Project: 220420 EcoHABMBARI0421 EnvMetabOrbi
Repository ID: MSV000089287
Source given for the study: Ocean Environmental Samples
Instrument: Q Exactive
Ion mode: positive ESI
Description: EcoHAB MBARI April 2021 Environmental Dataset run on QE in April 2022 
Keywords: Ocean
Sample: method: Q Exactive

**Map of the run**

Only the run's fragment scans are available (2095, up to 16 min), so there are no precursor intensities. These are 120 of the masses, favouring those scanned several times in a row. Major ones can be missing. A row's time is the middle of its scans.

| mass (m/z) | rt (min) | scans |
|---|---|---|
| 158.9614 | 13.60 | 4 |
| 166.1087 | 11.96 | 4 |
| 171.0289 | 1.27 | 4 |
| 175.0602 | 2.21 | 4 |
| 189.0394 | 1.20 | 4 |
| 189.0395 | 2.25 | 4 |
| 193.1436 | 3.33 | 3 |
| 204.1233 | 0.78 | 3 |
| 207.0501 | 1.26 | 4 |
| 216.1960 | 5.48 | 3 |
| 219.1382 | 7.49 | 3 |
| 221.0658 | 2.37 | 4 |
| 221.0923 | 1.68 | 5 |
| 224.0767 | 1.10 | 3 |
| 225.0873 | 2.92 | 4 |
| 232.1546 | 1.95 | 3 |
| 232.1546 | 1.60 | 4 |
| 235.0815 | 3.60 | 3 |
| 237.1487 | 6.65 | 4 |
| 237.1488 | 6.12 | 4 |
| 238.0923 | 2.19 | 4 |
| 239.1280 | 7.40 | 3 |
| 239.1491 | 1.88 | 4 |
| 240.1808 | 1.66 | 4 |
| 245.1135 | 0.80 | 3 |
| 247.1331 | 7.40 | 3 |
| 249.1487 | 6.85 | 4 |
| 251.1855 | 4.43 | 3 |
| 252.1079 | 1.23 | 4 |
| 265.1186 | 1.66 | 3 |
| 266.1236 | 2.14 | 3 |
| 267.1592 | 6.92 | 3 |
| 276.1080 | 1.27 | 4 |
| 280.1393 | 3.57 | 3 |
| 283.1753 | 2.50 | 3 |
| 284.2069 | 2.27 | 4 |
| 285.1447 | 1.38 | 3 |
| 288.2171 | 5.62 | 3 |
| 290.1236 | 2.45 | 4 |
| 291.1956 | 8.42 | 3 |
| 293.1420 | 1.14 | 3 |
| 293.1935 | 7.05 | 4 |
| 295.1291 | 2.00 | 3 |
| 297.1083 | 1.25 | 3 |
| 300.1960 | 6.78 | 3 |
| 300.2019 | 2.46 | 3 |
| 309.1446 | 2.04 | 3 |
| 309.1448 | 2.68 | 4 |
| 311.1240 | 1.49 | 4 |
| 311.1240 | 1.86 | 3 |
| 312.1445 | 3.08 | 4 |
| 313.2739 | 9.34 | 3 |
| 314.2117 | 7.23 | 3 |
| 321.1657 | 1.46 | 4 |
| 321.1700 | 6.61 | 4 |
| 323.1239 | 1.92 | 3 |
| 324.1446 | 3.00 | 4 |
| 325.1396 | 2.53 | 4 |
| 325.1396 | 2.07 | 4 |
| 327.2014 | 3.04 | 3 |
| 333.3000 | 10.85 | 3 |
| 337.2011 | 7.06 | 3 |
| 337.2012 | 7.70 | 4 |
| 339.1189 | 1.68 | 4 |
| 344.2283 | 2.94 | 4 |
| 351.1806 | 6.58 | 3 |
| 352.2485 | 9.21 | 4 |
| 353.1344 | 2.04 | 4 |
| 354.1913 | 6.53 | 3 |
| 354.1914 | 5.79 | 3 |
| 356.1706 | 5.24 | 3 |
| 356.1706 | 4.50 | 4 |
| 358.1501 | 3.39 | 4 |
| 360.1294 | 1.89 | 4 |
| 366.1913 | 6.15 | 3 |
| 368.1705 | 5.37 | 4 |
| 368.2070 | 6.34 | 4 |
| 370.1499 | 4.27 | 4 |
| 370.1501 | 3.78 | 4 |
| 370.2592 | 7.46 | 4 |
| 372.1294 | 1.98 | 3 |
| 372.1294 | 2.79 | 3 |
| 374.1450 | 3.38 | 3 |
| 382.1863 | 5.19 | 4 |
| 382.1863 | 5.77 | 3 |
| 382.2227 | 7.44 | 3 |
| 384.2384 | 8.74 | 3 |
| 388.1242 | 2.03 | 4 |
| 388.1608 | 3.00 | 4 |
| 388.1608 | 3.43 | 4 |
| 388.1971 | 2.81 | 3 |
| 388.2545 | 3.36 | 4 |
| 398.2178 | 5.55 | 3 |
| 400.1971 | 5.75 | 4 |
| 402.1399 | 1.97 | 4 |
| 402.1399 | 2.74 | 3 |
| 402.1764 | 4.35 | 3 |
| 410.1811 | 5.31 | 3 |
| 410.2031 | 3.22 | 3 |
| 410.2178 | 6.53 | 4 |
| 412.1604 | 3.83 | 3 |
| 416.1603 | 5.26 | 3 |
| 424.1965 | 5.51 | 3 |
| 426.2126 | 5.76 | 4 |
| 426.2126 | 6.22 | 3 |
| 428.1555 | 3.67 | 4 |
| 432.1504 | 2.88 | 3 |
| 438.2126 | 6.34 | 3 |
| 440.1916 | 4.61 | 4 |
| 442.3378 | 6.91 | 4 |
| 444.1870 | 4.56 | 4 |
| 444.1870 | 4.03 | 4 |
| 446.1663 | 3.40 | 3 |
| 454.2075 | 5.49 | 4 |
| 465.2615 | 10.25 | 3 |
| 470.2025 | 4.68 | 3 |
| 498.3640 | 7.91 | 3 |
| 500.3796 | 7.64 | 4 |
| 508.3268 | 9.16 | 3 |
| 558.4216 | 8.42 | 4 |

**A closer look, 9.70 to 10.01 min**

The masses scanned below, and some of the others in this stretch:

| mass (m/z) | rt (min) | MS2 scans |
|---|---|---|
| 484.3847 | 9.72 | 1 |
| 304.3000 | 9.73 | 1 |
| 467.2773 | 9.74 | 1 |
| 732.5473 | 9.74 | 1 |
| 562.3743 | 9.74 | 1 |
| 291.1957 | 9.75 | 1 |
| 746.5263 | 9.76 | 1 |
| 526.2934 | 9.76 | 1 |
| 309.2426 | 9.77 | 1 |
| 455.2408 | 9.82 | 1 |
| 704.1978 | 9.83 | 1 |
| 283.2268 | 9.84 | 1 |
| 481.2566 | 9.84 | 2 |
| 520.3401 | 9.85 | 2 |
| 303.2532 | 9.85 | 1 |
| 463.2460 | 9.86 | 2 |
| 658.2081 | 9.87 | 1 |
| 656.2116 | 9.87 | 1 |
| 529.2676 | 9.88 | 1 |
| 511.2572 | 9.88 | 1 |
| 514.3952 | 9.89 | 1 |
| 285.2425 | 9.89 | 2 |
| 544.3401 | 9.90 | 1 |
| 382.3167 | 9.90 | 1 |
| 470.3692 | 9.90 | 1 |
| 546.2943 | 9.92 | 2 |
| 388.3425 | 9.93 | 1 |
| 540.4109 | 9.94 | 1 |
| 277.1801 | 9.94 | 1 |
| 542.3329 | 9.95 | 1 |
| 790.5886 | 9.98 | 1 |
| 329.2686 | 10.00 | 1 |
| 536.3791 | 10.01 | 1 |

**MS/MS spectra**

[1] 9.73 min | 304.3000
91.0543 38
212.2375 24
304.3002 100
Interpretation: Benzododecinium, CCCCCCCCCCCC[N+](C)(C)Cc1ccccc1 or a close isomer (C21H38N, [M]+). Confidence 0.97. Class: Benzene and substituted derivatives.
Assigned peaks:
  91.0543 C7H7+
  212.2375 C14H30N+
  304.3002 C21H38N+ (precursor)

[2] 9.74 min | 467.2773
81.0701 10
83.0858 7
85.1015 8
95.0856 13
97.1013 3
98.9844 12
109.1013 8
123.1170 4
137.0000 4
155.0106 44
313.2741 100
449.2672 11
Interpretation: Best ion formula, uncertain: C22H44O8P+. Confidence 0.68.
Assigned peaks:
  81.0701 C6H9+
  83.0858 C6H11+
  85.1015 C6H13+
  95.0856 C7H11+
  98.9844 H4O4P+
  109.1013 C8H13+
  137.0000 C3H6O4P+
  155.0106 C3H8O5P+
  313.2741 C19H37O3+
  449.2672 C22H42O7P+

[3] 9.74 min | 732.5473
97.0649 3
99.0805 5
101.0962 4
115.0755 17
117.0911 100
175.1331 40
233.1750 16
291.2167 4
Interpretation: [M+NH4]+ of C36H74O13; best candidate, uncertain: PPG (12), CC(O)COC(C)COC(C)COC(C)COC(C)COC(C)COC(C)COC(C)COC(C)COC(C)COC(C)COC(C)CO. Confidence 0.68.
Ranked candidates for C36H74O13 [M+NH4]+:
  PPG (12), CC(O)COC(C)COC(C)COC(C)COC(C)COC(C)COC(C)COC(C)COC(C)COC(C)COC(C)COC(C)CO, p=68%
  OCCCOCCCOCCCOCCCOCCCOCCCOCCCOCCCOCCCOCCCOCCCOCCCO, p=5%
  other, p=27%
Assigned peaks:
  99.0805 C6H11O+
  101.0962 C6H13O+
  115.0755 C6H11O2+
  117.0911 C6H13O2+
  175.1331 C9H19O3+
  233.1750 C12H25O4+

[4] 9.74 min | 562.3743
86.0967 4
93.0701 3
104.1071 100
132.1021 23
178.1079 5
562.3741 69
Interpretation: [M+H]+ of C32H51NO7; a weak lead is LDGCC 22:6, CCC=CCC=CCC=CCC=CCC=CCC=CCCC(=O)OCC(O)COC(OCC[N+](C)(C)C)C(=O)[O-] or something close to it. Confidence 0.66.
Assigned peaks:
  86.0967 C5H12N+
  104.1071 C5H14NO+
  132.1021 C6H14NO2+
  178.1079 C7H16NO4+
  562.3741 C32H52NO7+ (precursor)

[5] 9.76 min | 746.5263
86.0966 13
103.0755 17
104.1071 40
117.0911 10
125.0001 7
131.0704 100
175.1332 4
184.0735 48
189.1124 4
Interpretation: Small ions: 131.0704 C6H11O3+, 117.0911 C6H13O2+, 104.1071 C5H14NO+, 103.0755 C5H11O2+, 86.0966 C5H12N+. Often a marker: 104.1071 (choline); isomers are possible.

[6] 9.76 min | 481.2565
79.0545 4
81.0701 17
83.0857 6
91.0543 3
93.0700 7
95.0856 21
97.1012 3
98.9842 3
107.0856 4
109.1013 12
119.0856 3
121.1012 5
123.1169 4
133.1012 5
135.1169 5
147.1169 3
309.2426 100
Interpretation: Lipid LPG 16:2 (C22H41O9P, [M+H]+); chains and positions are not fixed. Confidence 0.91.
Assigned peaks:
  79.0545 C6H7+
  81.0701 C6H9+
  83.0857 C6H11+
  93.0700 C7H9+
  95.0856 C7H11+
  107.0856 C8H11+
  109.1013 C8H13+
  121.1012 C9H13+
  123.1169 C9H15+
  133.1012 C10H13+
  135.1169 C10H15+
  309.2426 C19H33O3+

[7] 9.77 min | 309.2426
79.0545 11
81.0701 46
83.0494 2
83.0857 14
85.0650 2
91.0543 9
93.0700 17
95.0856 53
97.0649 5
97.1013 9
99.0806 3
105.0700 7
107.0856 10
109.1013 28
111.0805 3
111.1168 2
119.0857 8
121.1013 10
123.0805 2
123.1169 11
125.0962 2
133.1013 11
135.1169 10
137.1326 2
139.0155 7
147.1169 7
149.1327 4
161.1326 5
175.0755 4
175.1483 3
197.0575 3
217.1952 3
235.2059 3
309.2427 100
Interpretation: A weak lead: MG 16:2, C19H34O4, [M+H-H2O]+. Confidence 0.58.
Assigned peaks:
  79.0545 C6H7+
  81.0701 C6H9+
  83.0857 C6H11+
  91.0543 C7H7+
  93.0700 C7H9+
  95.0856 C7H11+
  97.0649 C6H9O+
  97.1013 C7H13+
  99.0806 C6H11O+
  105.0700 C8H9+
  107.0856 C8H11+
  109.1013 C8H13+
  111.0805 C7H11O+
  111.1168 C8H15+
  119.0857 C9H11+
  121.1013 C9H13+
  123.0805 C8H11O+
  123.1169 C9H15+
  133.1013 C10H13+
  135.1169 C10H15+
  137.1326 C10H17+
  147.1169 C11H15+
  149.1327 C11H17+
  161.1326 C12H17+
  175.1483 C13H19+
  217.1952 C16H25+
  235.2059 C16H27O+
  309.2427 C19H33O3+ (precursor)

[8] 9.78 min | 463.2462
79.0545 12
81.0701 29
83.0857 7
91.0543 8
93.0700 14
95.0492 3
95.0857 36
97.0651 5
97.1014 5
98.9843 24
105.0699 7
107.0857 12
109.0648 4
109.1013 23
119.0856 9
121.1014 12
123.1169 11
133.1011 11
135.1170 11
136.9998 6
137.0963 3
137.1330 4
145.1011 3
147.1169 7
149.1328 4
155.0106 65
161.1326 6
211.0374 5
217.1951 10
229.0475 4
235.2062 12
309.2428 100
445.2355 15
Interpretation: Elutes with scan 6, and together they fit one molecule, C22H41O9P, as [M+H]+ there and [M+H-H2O]+ here. That would make the ion C22H40O8P+.
Assigned peaks:
  79.0545 C6H7+
  81.0701 C6H9+
  83.0857 C6H11+
  91.0543 C7H7+
  93.0700 C7H9+
  95.0857 C7H11+
  97.0651 C6H9O+
  97.1014 C7H13+
  98.9843 H4O4P+
  105.0699 C8H9+
  107.0857 C8H11+
  109.1013 C8H13+
  119.0856 C9H11+
  121.1014 C9H13+
  123.1169 C9H15+
  133.1011 C10H13+
  135.1170 C10H15+
  136.9998 C3H6O4P+
  137.1330 C10H17+
  147.1169 C11H15+
  155.0106 C3H8O5P+
  161.1326 C12H17+
  211.0374 C6H12O6P+
  217.1951 C16H25+
  235.2062 C16H27O+
  309.2428 C19H33O3+
  445.2355 C22H38O7P+

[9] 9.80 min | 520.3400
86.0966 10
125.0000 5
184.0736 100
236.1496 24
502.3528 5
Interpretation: Probably LPC 18:2, C26H50NO7P, as [M+H]+. Confidence 0.81.
Assigned peaks:
  86.0966 C5H12N+
  125.0000 C2H6O4P+
  184.0736 C5H15NO4P+

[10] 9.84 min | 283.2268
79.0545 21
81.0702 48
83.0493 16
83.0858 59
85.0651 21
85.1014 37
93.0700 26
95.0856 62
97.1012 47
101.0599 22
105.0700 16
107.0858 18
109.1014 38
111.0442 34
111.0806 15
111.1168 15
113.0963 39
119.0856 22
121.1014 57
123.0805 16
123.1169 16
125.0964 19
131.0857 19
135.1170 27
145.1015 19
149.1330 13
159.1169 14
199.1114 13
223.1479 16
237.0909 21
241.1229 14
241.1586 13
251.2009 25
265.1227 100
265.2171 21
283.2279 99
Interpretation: Composition C17H31O3+; not identified further. Confidence 1.00.
Assigned peaks:
  79.0545 C6H7+
  81.0702 C6H9+
  83.0493 C5H7O+
  83.0858 C6H11+
  85.0651 C5H9O+
  85.1014 C6H13+
  93.0700 C7H9+
  95.0856 C7H11+
  97.1012 C7H13+
  101.0599 C5H9O2+
  105.0700 C8H9+
  107.0858 C8H11+
  109.1014 C8H13+
  111.0442 C6H7O2+
  111.0806 C7H11O+
  111.1168 C8H15+
  113.0963 C7H13O+
  119.0856 C9H11+
  121.1014 C9H13+
  123.0805 C8H11O+
  123.1169 C9H15+
  125.0964 C8H13O+
  131.0857 C10H11+
  135.1170 C10H15+
  145.1015 C11H13+
  149.1330 C11H17+
  251.2009 C16H27O2+
  265.2171 C17H29O2+
  283.2279 C17H31O3+ (precursor)

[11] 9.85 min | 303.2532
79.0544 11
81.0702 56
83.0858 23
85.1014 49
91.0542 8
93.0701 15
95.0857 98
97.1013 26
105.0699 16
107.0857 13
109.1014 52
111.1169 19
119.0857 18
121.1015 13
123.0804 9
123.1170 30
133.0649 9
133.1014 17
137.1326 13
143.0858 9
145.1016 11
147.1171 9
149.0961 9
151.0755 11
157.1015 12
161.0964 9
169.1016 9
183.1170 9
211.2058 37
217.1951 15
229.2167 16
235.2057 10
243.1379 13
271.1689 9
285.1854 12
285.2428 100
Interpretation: A weak lead: MG 14:0, C17H34O4, [M+H]+. Confidence 0.63.
Assigned peaks:
  79.0544 C6H7+
  81.0702 C6H9+
  83.0858 C6H11+
  85.1014 C6H13+
  91.0542 C7H7+
  93.0701 C7H9+
  95.0857 C7H11+
  97.1013 C7H13+
  105.0699 C8H9+
  107.0857 C8H11+
  109.1014 C8H13+
  111.1169 C8H15+
  119.0857 C9H11+
  121.1015 C9H13+
  123.0804 C8H11O+
  123.1170 C9H15+
  133.1014 C10H13+
  137.1326 C10H17+
  145.1016 C11H13+
  147.1171 C11H15+
  149.0961 C10H13O+
  211.2058 C14H27O+
  217.1951 C16H25+
  229.2167 C14H29O2+
  235.2057 C16H27O+
  285.2428 C17H33O3+

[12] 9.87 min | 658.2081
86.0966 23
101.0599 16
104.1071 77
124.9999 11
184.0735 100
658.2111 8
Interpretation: Small ions: 104.1071 C5H14NO+, 101.0599 C5H9O2+, 86.0966 C5H12N+. Often a marker: 104.1071 (choline); isomers are possible.

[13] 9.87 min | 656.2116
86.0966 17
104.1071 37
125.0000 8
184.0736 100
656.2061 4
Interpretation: Ranked ion formulas (unconfirmed): C29H39NO14P+, score 0.43; C36H34NO11+, score 0.38. Small ions: 104.1071 C5H14NO+, 86.0966 C5H12N+. Often a marker: 104.1071 (choline); isomers are possible.

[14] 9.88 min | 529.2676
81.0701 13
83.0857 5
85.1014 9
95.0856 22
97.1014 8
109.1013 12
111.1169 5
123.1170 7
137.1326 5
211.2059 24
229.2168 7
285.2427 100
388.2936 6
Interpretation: Probably SQMG 14:0, C23H44O11S, as [M+H]+. Confidence 0.82.
Assigned peaks:
  81.0701 C6H9+
  83.0857 C6H11+
  85.1014 C6H13+
  95.0856 C7H11+
  97.1014 C7H13+
  109.1013 C8H13+
  111.1169 C8H15+
  123.1170 C9H15+
  137.1326 C10H17+
  211.2059 C14H27O+
  229.2168 C14H29O2+
  285.2427 C17H33O3+

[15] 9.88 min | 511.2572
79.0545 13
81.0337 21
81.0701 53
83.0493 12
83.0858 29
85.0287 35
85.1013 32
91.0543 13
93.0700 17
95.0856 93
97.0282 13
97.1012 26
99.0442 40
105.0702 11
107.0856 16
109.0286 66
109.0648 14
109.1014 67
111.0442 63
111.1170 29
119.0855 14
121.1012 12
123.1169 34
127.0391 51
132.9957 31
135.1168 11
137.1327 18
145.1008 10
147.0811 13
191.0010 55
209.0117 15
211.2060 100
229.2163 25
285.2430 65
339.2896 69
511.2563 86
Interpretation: Probably SQMG 14:0, C23H44O11S, as [M+H-H2O]+. Confidence 0.73.
Assigned peaks:
  79.0545 C6H7+
  81.0337 C5H5O+
  81.0701 C6H9+
  83.0493 C5H7O+
  83.0858 C6H11+
  85.0287 C4H5O2+
  85.1013 C6H13+
  91.0543 C7H7+
  93.0700 C7H9+
  95.0856 C7H11+
  97.0282 C5H5O2+
  97.1012 C7H13+
  99.0442 C5H7O2+
  105.0702 C8H9+
  107.0856 C8H11+
  109.0286 C6H5O2+
  109.0648 C7H9O+
  109.1014 C8H13+
  111.0442 C6H7O2+
  111.1170 C8H15+
  119.0855 C9H11+
  121.1012 C9H13+
  123.1169 C9H15+
  127.0391 C6H7O3+
  132.9957 C4H5O3S+
  135.1168 C10H15+
  137.1327 C10H17+
  145.1008 C11H13+
  147.0811 C10H11O+
  191.0010 C6H7O5S+
  209.0117 C6H9O6S+
  211.2060 C14H27O+
  229.2163 C14H29O2+
  285.2430 C17H33O3+
  339.2896 C21H39O3+
  511.2563 C23H43O10S+ (precursor)

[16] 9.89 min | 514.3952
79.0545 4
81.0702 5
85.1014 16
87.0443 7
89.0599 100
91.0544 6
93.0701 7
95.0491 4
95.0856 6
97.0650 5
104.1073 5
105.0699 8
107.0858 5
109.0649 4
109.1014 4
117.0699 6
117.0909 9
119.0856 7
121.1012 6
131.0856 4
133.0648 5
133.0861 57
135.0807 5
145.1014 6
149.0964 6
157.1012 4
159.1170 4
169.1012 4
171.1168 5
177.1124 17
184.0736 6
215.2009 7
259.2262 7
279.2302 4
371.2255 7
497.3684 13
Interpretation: [M+NH4]+ of C25H52O9; a weak lead is CCCCCCCCCOCCOCCOCCOCCOCCOCCOCCOCCO or something close to it. Confidence 0.51. Class: Organooxygen compounds.
Ranked candidates for C25H52O9 [M+NH4]+:
  CCCCCCCCCOCCOCCOCCOCCOCCOCCOCCOCCO, p=27%
  other, p=73%
Assigned peaks:
  79.0545 C6H7+
  81.0702 C6H9+
  85.1014 C6H13+
  87.0443 C4H7O2+
  89.0599 C4H9O2+
  91.0544 C7H7+
  93.0701 C7H9+
  95.0491 C6H7O+
  95.0856 C7H11+
  97.0650 C6H9O+
  105.0699 C8H9+
  107.0858 C8H11+
  109.0649 C7H9O+
  109.1014 C8H13+
  117.0699 C9H9+
  117.0909 C6H13O2+
  119.0856 C9H11+
  121.1012 C9H13+
  131.0856 C10H11+
  133.0648 C9H9O+
  133.0861 C6H13O3+
  135.0807 C9H11O+
  145.1014 C11H13+
  149.0964 C10H13O+
  157.1012 C12H13+
  171.1168 C13H15+
  177.1124 C8H17O4+
  215.2009 C13H27O2+
  259.2262 C15H31O3+
  497.3684 C25H53O9+

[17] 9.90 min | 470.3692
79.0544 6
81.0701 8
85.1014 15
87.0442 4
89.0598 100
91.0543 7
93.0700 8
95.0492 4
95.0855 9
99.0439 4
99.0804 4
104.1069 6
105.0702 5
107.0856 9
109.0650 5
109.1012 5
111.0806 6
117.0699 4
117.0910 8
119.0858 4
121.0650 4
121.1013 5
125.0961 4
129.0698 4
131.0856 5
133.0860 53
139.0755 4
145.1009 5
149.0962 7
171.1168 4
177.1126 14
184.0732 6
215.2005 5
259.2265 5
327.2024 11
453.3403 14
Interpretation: [M+NH4]+ of C23H48O8; a weak lead is CCCCCCCCCOCCOCCOCCOCCOCCOCCOCCO or something close to it. Confidence 0.51. Class: Organooxygen compounds.
Ranked candidates for C23H48O8 [M+NH4]+:
  CCCCCCCCCOCCOCCOCCOCCOCCOCCOCCO, p=27%
  other, p=73%
Assigned peaks:
  79.0544 C6H7+
  81.0701 C6H9+
  85.1014 C6H13+
  87.0442 C4H7O2+
  89.0598 C4H9O2+
  91.0543 C7H7+
  93.0700 C7H9+
  95.0492 C6H7O+
  95.0855 C7H11+
  99.0439 C5H7O2+
  99.0804 C6H11O+
  105.0702 C8H9+
  107.0856 C8H11+
  109.0650 C7H9O+
  109.1012 C8H13+
  111.0806 C7H11O+
  117.0699 C9H9+
  117.0910 C6H13O2+
  119.0858 C9H11+
  121.0650 C8H9O+
  121.1013 C9H13+
  125.0961 C8H13O+
  129.0698 C10H9+
  131.0856 C10H11+
  133.0860 C6H13O3+
  139.0755 C8H11O2+
  145.1009 C11H13+
  149.0962 C10H13O+
  171.1168 C13H15+
  177.1126 C8H17O4+
  215.2005 C13H27O2+
  327.2024 C14H31O8+

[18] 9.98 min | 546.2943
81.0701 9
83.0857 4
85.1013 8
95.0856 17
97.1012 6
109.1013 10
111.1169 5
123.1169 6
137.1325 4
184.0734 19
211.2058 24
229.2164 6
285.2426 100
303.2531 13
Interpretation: Comes out with scan 14, and the two masses fit one molecule, C23H44O11S, as [M+H]+ there and [M+NH4]+ here. A weak lead: SQMG 14:0, C23H44O11S, [M+NH4]+. Confidence 0.67.
Assigned peaks:
  81.0701 C6H9+
  85.1013 C6H13+
  95.0856 C7H11+
  97.1012 C7H13+
  109.1013 C8H13+
  111.1169 C8H15+
  123.1169 C9H15+
  211.2058 C14H27O+
  229.2164 C14H29O2+
  285.2426 C17H33O3+
  303.2531 C17H35O4+

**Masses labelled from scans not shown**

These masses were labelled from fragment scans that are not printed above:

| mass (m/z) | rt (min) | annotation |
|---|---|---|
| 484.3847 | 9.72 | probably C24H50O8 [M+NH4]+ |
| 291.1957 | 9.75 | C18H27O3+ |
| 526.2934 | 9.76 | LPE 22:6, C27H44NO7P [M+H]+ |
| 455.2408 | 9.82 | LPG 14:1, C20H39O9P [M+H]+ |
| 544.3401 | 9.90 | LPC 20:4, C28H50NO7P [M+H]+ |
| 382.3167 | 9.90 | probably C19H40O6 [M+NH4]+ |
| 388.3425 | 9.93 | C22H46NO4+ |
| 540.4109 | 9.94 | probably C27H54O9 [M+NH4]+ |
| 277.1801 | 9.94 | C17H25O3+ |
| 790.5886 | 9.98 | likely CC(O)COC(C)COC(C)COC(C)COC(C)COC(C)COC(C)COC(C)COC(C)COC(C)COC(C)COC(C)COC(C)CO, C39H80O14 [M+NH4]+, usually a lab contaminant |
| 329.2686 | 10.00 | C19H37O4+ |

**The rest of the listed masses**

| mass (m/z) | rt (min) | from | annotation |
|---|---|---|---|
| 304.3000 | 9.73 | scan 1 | Benzododecinium or an isomer, C21H38N [M]+, usually a lab contaminant |
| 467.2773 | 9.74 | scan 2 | tentatively C22H44O8P+ |
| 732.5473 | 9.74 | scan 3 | tentatively PPG (12), C36H74O13 [M+NH4]+, usually a lab contaminant |
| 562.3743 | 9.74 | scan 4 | tentatively LDGCC 22:6 or an isomer, C32H51NO7 [M+H]+ |
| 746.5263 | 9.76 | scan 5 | no label |
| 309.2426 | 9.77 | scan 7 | tentatively MG 16:2, C19H34O4 [M+H-H2O]+ |
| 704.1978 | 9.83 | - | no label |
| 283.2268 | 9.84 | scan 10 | C17H31O3+ |
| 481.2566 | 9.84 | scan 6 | LPG 16:2, C22H41O9P [M+H]+ |
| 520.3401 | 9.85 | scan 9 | likely LPC 18:2, C26H50NO7P [M+H]+ |
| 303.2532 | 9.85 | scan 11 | tentatively MG 14:0, C17H34O4 [M+H]+ |
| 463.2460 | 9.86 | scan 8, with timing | probably [M+H-H2O]+ of the molecule that gives 481.2566 (LPG 16:2) |
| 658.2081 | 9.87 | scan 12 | no label |
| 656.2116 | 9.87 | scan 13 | no label |
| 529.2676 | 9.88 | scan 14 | likely SQMG 14:0, C23H44O11S [M+H]+ |
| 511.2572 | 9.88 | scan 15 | likely SQMG 14:0, C23H44O11S [M+H-H2O]+ |
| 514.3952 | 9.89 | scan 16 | tentatively CCCCCCCCCOCCOCCOCCOCCOCCOCCOCCOCCO or an isomer, C25H52O9 [M+NH4]+, usually a lab contaminant |
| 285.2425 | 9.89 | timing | probably [M+H-H2O]+ of the molecule that gives 303.2532 (tentatively MG 14:0) |
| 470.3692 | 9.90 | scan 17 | tentatively CCCCCCCCCOCCOCCOCCOCCOCCOCCOCCO or an isomer, C23H48O8 [M+NH4]+, usually a lab contaminant |
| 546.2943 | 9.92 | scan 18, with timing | probably [M+NH4]+ of the molecule that gives 529.2676 (likely SQMG 14:0) |
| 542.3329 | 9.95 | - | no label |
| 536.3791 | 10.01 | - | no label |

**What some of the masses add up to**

- At 9.84 min, 2 masses probably come from one molecule, LPG 16:2 (C22H41O9P): 481.2566 [M+H]+ and 463.2460 [M+H-H2O]+.
- At 9.85 min, 2 masses probably come from one molecule, tentatively MG 14:0 (C17H34O4): 303.2532 [M+H]+ and 285.2425 [M+H-H2O]+.
- At 9.88 min, 2 masses probably come from one molecule, likely SQMG 14:0 (C23H44O11S): 529.2676 [M+H]+ and 546.2943 [M+NH4]+.